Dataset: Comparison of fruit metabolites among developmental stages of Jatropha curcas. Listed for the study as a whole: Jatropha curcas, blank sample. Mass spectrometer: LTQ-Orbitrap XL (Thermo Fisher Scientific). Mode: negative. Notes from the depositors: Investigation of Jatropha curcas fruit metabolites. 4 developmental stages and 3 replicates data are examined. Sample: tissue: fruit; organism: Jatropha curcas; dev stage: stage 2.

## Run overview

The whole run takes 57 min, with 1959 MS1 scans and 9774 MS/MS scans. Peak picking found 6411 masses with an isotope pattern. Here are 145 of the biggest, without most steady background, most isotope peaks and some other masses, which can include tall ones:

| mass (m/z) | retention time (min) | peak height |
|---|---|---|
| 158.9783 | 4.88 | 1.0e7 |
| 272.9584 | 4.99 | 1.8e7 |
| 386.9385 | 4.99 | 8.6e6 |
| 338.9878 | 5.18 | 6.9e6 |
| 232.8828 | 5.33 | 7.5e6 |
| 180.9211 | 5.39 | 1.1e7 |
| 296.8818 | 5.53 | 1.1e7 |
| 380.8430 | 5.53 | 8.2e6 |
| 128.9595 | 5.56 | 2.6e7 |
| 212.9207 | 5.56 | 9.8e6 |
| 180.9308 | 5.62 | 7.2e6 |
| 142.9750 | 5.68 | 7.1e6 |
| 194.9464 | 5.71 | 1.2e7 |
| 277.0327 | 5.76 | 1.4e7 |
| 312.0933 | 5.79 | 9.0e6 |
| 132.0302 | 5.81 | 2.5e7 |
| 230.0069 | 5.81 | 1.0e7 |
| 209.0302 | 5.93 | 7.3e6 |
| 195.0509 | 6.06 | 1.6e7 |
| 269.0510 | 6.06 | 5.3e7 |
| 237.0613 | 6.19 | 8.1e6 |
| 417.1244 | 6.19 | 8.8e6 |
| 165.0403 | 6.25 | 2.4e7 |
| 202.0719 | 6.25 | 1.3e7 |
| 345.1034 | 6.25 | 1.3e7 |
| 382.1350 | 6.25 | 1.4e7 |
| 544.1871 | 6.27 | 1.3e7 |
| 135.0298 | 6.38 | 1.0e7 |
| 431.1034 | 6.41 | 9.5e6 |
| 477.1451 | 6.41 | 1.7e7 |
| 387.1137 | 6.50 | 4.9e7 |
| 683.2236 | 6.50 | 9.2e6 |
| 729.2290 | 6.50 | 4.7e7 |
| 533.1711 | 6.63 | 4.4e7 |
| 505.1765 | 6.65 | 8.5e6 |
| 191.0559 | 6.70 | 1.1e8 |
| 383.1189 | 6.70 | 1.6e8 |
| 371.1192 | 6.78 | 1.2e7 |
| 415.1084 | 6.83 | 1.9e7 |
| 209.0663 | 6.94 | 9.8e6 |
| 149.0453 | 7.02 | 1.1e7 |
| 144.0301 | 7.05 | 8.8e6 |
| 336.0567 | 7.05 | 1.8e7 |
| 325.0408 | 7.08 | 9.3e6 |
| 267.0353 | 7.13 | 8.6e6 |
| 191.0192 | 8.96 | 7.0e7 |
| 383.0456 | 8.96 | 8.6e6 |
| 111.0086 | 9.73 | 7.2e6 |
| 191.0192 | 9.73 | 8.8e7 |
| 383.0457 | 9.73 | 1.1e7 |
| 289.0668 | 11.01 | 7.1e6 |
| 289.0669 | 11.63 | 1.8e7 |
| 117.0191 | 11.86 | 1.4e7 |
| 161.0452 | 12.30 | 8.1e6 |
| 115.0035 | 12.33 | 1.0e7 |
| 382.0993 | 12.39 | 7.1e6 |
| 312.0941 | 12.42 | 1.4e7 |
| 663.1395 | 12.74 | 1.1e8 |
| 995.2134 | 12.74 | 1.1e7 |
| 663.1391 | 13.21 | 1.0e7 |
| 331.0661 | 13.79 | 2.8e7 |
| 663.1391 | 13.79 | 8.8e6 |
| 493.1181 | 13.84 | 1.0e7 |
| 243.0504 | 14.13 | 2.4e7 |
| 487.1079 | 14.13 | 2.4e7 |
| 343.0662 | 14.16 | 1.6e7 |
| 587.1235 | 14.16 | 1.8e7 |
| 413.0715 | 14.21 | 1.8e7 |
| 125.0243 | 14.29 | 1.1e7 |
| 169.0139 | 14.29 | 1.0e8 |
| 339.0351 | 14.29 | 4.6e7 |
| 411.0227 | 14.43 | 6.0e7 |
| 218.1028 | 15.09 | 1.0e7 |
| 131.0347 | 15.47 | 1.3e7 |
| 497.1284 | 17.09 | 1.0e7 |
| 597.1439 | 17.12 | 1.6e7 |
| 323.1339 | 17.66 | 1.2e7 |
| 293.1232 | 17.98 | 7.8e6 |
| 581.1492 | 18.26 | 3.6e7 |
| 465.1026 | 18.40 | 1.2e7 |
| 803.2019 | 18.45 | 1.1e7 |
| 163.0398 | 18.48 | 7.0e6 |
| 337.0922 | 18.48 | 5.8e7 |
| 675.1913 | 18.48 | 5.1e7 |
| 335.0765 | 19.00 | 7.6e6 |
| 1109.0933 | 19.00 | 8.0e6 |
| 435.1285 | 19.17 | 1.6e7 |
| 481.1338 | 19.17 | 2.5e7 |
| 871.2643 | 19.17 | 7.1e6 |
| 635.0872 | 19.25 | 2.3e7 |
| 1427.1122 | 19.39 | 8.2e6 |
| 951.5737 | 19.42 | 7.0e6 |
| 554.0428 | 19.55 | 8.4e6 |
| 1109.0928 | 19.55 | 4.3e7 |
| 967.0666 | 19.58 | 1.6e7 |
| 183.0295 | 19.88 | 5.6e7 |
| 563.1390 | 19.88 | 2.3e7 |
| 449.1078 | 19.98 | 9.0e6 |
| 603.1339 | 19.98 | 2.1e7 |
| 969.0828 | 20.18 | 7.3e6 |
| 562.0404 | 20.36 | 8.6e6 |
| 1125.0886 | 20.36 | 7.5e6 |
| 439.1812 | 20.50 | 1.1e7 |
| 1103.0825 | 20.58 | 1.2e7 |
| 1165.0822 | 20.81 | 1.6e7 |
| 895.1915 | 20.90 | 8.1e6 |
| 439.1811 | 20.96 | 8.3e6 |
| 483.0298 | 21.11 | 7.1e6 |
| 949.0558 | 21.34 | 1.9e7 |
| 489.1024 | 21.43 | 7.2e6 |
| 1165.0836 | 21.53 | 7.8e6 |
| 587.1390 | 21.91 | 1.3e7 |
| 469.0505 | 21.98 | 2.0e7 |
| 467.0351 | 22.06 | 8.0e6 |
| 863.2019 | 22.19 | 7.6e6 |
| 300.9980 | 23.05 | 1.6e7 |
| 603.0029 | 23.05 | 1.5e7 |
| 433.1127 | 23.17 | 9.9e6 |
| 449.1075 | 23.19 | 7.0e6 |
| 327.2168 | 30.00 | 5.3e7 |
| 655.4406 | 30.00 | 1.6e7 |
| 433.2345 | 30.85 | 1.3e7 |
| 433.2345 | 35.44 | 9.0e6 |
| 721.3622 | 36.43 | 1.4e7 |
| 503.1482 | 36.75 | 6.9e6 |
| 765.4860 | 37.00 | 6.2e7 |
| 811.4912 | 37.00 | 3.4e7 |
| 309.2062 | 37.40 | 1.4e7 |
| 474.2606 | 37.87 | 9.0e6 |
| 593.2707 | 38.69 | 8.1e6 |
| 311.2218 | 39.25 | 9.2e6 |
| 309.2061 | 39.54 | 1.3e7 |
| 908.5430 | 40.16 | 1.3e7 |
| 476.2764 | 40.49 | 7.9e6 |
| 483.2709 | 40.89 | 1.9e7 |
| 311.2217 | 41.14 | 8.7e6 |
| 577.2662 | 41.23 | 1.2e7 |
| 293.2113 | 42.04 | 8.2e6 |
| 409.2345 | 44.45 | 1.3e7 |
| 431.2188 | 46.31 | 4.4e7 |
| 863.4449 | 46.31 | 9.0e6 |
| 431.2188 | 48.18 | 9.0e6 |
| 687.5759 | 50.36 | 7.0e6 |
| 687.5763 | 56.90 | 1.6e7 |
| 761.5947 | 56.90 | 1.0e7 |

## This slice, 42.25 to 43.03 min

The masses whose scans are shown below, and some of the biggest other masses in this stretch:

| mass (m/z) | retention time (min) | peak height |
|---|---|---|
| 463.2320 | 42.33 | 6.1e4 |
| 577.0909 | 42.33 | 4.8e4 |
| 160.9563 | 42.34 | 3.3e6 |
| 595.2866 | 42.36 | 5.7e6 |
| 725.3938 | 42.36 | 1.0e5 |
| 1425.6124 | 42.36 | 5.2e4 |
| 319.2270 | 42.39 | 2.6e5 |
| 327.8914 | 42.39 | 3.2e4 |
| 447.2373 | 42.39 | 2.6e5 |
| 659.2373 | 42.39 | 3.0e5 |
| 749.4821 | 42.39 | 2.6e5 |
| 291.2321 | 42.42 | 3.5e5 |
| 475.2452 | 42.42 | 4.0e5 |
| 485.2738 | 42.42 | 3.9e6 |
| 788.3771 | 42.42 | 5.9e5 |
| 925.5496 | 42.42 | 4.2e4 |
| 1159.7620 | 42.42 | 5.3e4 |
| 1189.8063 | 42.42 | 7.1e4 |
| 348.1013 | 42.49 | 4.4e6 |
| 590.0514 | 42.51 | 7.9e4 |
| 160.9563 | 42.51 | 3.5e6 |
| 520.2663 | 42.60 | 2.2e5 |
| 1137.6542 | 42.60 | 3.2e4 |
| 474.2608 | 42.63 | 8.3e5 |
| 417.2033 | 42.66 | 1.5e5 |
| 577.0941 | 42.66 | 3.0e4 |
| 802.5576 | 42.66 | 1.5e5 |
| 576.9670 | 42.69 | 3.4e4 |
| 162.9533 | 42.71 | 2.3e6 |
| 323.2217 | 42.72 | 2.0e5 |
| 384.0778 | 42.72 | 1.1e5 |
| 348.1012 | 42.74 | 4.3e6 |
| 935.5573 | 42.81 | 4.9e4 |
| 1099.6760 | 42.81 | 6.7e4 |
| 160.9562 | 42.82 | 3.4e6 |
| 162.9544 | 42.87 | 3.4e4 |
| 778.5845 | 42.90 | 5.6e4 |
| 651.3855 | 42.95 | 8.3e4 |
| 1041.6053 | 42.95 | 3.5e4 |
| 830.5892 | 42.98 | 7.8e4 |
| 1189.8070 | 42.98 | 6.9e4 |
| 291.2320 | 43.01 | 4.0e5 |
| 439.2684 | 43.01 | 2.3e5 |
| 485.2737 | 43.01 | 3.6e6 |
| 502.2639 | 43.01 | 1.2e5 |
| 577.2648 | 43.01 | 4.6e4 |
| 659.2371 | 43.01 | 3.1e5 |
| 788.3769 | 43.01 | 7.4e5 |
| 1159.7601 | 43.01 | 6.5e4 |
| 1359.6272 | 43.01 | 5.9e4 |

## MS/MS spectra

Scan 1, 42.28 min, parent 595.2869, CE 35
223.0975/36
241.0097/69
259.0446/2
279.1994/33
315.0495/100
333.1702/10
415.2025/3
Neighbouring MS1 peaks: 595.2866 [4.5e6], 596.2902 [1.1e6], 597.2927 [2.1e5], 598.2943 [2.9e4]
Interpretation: Tentatively the lipid LPI 18:2 (C27H49O12P, [M-H]-).
Assigned peaks: 223.0975 = C12H15O4- | 241.0097 = C6H10O8P- | 333.1702 = C12H30O8P-

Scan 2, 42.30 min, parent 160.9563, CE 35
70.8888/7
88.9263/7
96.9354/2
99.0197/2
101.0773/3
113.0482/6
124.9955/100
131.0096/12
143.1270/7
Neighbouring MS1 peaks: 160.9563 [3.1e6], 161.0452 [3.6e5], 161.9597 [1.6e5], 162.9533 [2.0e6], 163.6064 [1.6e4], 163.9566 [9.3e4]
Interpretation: Best ion formula, uncertain: C6H3Cl2O-. May be an in-source fragment. Much of the strong signal is not assigned to this ion.

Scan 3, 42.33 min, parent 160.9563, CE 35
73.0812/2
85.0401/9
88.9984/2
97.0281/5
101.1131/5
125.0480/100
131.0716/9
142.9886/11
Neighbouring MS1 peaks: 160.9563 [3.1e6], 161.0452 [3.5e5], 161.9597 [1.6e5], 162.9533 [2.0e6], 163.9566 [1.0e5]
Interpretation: Best ion formula, uncertain: C6H3Cl2O-. May be an in-source fragment. Much of the strong signal is not assigned to this ion.

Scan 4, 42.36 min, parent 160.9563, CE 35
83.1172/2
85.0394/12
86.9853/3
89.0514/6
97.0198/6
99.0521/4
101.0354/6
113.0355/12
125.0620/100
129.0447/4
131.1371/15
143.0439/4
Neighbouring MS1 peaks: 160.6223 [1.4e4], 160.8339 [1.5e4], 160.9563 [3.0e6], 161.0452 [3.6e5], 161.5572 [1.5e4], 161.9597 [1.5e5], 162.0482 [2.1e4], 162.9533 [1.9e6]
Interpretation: Best ion formula, uncertain: C6H3Cl2O-. May be an in-source fragment. Much of the strong signal is not assigned to this ion.

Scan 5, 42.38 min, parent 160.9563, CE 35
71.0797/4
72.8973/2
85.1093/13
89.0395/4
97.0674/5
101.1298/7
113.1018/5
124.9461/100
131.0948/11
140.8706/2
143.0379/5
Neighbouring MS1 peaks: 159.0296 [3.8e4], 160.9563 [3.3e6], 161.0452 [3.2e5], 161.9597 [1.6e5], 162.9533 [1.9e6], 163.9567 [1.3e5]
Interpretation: Best ion formula, uncertain: C6H3Cl2O-. May be an in-source fragment. Much of the strong signal is not assigned to this ion.

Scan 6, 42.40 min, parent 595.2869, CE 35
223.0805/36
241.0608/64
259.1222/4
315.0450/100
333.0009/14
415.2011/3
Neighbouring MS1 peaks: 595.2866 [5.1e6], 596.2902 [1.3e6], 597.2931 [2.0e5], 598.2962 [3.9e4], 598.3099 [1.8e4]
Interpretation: Best ion formula, uncertain: C27H48O12P-.

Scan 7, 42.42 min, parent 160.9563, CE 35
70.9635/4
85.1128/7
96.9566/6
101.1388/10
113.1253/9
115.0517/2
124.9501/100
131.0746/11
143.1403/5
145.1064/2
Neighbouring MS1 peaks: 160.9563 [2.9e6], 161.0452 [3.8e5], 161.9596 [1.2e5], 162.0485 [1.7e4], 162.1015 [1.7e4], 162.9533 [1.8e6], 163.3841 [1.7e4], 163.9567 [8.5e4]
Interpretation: Best ion formula, uncertain: C6H3Cl2O-. May be an in-source fragment. Much of the strong signal is not assigned to this ion.

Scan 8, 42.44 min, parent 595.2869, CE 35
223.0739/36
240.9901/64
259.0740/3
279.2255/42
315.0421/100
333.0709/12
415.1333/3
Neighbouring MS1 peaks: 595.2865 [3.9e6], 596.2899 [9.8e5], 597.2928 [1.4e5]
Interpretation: Tentatively the lipid LPI 18:2 (C27H49O12P, [M-H]-).
Assigned peaks: 223.0739 = C8H16O5P- | 240.9901 = C9H6O6P-

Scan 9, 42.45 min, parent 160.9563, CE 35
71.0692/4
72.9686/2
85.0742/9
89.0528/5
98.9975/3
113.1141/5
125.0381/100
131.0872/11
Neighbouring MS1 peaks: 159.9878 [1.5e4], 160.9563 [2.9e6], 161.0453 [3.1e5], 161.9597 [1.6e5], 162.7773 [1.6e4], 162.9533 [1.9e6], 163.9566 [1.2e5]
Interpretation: Best ion formula, uncertain: C6H3Cl2O-. A better scan would help confirm this. Much of the strong signal is not assigned to this ion.

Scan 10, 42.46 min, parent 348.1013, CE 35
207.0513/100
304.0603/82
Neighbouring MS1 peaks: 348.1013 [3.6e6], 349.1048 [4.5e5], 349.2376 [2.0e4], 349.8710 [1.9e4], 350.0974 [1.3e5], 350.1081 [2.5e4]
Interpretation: Best ion formula, uncertain: C16H18N3O4S-. A better scan would help confirm this. Much of the strong signal is not assigned to this ion.

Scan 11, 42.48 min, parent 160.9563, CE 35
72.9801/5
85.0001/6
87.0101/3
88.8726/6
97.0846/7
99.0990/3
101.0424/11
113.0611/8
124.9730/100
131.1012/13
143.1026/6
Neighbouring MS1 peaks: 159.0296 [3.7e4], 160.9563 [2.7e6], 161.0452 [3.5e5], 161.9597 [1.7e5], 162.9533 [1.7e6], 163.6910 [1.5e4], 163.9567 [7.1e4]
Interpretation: Best ion formula, uncertain: C6H3Cl2O-. A better scan would help confirm this. Much of the strong signal is not assigned to this ion.

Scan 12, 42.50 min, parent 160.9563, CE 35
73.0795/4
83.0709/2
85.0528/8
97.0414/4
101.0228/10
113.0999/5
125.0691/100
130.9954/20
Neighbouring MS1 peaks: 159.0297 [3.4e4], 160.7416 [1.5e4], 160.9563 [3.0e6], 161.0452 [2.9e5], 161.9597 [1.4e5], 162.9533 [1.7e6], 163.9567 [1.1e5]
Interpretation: Best ion formula, uncertain: C6H3Cl2O-. A better scan would help confirm this. Much of the strong signal is not assigned to this ion.

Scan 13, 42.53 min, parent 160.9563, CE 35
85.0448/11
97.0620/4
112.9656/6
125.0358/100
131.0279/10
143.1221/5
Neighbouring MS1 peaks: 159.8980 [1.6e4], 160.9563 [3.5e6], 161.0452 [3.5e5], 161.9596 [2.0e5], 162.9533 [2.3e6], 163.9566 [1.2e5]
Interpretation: Best ion formula, uncertain: C6H3Cl2O-. A better scan would help confirm this. Much of the strong signal is not assigned to this ion.

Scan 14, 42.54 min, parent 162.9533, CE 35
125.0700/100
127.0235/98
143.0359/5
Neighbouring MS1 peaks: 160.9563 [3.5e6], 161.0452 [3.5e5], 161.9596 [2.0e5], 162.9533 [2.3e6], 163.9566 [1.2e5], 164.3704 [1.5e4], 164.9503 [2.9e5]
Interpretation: Best ion formula, uncertain: C6H3Cl2O-. What was isolated is the M+2 isotope of that ion.

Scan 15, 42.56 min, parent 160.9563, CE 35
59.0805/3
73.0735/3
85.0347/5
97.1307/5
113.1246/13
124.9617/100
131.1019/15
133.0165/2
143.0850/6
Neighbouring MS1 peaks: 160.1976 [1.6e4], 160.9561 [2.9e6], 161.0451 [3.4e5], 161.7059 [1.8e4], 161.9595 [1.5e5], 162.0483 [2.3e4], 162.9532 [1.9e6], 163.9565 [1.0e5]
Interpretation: Best ion formula, uncertain: C6H3Cl2O-. A better scan would help confirm this. Much of the strong signal is not assigned to this ion.

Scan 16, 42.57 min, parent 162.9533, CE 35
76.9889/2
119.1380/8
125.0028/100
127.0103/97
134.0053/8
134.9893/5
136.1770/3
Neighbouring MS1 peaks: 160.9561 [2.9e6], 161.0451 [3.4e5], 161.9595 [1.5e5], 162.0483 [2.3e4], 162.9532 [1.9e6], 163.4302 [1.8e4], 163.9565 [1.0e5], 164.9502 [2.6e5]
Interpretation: Best ion formula, uncertain: C6H3Cl2O-. What was isolated is the M+2 isotope of that ion.

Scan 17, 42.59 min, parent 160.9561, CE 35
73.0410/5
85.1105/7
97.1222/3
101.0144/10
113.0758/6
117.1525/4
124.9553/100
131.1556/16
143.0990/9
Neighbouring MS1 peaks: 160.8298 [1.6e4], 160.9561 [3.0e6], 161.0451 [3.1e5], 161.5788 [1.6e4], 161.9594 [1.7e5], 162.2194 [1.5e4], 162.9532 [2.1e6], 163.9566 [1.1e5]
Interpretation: Best ion formula, uncertain: C6H3Cl2O-. A better scan would help confirm this.

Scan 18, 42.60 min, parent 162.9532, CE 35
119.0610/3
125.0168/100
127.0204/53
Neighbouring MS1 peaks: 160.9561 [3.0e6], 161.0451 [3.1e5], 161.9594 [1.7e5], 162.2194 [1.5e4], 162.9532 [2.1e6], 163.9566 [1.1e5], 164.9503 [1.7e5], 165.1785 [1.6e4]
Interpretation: Best ion formula, uncertain: C6H3Cl2O-. What was isolated is the M+2 isotope of that ion.

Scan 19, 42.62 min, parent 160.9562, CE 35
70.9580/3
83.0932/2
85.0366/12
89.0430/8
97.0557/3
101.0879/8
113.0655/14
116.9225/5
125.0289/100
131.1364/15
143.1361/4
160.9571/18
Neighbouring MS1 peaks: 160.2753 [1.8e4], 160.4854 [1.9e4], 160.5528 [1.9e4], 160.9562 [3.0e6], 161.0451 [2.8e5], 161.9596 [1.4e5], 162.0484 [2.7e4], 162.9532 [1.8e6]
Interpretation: Best ion formula, uncertain: C6H3Cl2O-. A better scan would help confirm this. Much of the strong signal is not assigned to this ion.

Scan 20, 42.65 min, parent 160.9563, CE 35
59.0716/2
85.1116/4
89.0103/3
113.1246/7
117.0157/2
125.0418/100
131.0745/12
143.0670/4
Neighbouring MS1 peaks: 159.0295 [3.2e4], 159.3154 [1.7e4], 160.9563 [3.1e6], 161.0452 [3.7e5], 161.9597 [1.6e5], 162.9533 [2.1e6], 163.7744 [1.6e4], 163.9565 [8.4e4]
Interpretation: Best ion formula, uncertain: C6H3Cl2O-. A better scan would help confirm this. Much of the strong signal is not assigned to this ion.

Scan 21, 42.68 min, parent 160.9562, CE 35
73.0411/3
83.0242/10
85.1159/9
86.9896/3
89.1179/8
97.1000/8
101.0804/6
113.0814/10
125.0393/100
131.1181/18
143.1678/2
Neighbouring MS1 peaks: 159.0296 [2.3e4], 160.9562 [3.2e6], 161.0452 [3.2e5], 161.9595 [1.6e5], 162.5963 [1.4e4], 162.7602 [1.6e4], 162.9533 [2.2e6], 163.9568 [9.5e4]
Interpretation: Best ion formula, uncertain: C6H3Cl2O-. A better scan would help confirm this. Much of the strong signal is not assigned to this ion.

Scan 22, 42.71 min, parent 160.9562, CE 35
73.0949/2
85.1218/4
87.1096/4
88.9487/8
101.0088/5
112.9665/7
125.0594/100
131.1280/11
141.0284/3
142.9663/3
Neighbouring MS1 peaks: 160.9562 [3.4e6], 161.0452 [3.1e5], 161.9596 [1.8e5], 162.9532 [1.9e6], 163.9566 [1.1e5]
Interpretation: Best ion formula, uncertain: C6H3Cl2O-. A better scan would help confirm this. Much of the strong signal is not assigned to this ion.

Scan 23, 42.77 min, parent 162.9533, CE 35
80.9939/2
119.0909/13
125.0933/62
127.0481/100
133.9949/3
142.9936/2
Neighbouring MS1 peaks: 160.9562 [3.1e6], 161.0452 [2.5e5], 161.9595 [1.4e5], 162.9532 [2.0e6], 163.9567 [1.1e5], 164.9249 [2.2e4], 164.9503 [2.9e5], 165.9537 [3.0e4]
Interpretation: Best ion formula, uncertain: C6H3Cl2O-. What was isolated is the M+2 isotope of that ion.

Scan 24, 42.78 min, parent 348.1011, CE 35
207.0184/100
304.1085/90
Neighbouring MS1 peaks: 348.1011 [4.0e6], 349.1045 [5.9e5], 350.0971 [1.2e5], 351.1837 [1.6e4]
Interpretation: Best ion formula, uncertain: C16H18N3O4S-. A better scan would help confirm this. Much of the strong signal is not assigned to this ion.

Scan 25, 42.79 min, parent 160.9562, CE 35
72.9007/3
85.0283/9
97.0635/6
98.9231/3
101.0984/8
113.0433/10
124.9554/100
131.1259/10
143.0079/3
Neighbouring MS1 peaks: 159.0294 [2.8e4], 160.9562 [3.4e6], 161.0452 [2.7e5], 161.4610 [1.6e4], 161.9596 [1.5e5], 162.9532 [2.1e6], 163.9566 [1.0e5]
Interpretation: Best ion formula, uncertain: C6H3Cl2O-. A better scan would help confirm this.

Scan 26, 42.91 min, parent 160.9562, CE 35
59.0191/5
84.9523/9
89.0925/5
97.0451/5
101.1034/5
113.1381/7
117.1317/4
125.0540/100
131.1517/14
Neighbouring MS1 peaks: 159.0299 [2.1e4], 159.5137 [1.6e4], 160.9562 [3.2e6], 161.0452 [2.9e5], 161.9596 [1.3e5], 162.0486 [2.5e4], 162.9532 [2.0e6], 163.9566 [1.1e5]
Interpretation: The ion is C6H3Cl2O-. May be an in-source fragment. Much of the strong signal is not assigned to this ion.

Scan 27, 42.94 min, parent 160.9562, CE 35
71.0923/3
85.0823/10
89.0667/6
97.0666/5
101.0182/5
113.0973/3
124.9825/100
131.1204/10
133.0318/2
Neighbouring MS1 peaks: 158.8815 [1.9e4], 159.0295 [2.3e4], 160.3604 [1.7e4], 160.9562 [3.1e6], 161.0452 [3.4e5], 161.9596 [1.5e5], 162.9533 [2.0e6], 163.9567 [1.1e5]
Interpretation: The ion is C6H3Cl2O-. May be an in-source fragment. Much of the strong signal is not assigned to this ion.

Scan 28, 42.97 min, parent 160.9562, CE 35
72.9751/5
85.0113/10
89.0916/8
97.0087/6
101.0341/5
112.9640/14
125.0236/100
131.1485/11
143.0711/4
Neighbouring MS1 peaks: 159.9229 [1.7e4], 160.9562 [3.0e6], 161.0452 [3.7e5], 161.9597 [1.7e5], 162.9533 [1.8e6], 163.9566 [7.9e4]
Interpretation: The ion is C6H3Cl2O-. May be an in-source fragment. Much of the strong signal is not assigned to this ion.

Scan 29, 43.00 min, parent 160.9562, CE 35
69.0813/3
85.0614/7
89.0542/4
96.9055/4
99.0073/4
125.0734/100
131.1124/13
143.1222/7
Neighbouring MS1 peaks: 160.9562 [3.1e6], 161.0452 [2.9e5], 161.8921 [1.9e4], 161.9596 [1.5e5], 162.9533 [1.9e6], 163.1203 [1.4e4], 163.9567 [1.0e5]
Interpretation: Best ion formula, uncertain: C6H3Cl2O-. May be an in-source fragment. Much of the strong signal is not assigned to this ion.

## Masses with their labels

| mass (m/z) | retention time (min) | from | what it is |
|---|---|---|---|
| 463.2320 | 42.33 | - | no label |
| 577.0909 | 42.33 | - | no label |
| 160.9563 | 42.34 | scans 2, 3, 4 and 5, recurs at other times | tentatively C6H3Cl2O- (the spectrum may be mixed) (perhaps background, or a peak's tail) |
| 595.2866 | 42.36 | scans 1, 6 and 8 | tentatively LPI 18:2, C27H49O12P [M-H]- |
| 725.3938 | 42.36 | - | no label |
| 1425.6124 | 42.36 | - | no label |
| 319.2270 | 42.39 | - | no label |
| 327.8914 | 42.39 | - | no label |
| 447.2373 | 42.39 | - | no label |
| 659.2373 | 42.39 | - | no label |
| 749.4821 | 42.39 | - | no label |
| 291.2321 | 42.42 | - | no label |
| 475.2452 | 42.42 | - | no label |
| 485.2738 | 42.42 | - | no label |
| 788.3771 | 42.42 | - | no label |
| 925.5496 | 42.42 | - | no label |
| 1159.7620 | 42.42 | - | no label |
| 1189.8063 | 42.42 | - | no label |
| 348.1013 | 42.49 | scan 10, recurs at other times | tentatively C16H18N3O4S- (the spectrum may be mixed) (perhaps background, or a peak's tail) |
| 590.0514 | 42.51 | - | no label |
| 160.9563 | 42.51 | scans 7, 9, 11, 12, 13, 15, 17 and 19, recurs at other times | tentatively C6H3Cl2O- (the spectrum may be mixed) (perhaps background, or a peak's tail) |
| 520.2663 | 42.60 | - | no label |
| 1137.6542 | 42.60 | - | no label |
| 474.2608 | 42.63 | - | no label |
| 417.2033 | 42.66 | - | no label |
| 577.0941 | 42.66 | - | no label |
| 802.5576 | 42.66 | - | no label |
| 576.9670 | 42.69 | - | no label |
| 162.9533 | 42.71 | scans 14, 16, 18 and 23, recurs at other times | perhaps an isotope peak of C6H3Cl2O- (perhaps background, or a peak's tail) |
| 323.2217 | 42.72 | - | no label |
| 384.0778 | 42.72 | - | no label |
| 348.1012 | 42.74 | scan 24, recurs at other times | tentatively C16H18N3O4S- (the spectrum may be mixed) (perhaps background, or a peak's tail) |
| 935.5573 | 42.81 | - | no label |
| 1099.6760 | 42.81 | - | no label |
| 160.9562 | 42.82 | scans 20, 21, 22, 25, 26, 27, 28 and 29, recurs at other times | tentatively C6H3Cl2O- (the spectrum may be mixed) (perhaps background, or a peak's tail) |
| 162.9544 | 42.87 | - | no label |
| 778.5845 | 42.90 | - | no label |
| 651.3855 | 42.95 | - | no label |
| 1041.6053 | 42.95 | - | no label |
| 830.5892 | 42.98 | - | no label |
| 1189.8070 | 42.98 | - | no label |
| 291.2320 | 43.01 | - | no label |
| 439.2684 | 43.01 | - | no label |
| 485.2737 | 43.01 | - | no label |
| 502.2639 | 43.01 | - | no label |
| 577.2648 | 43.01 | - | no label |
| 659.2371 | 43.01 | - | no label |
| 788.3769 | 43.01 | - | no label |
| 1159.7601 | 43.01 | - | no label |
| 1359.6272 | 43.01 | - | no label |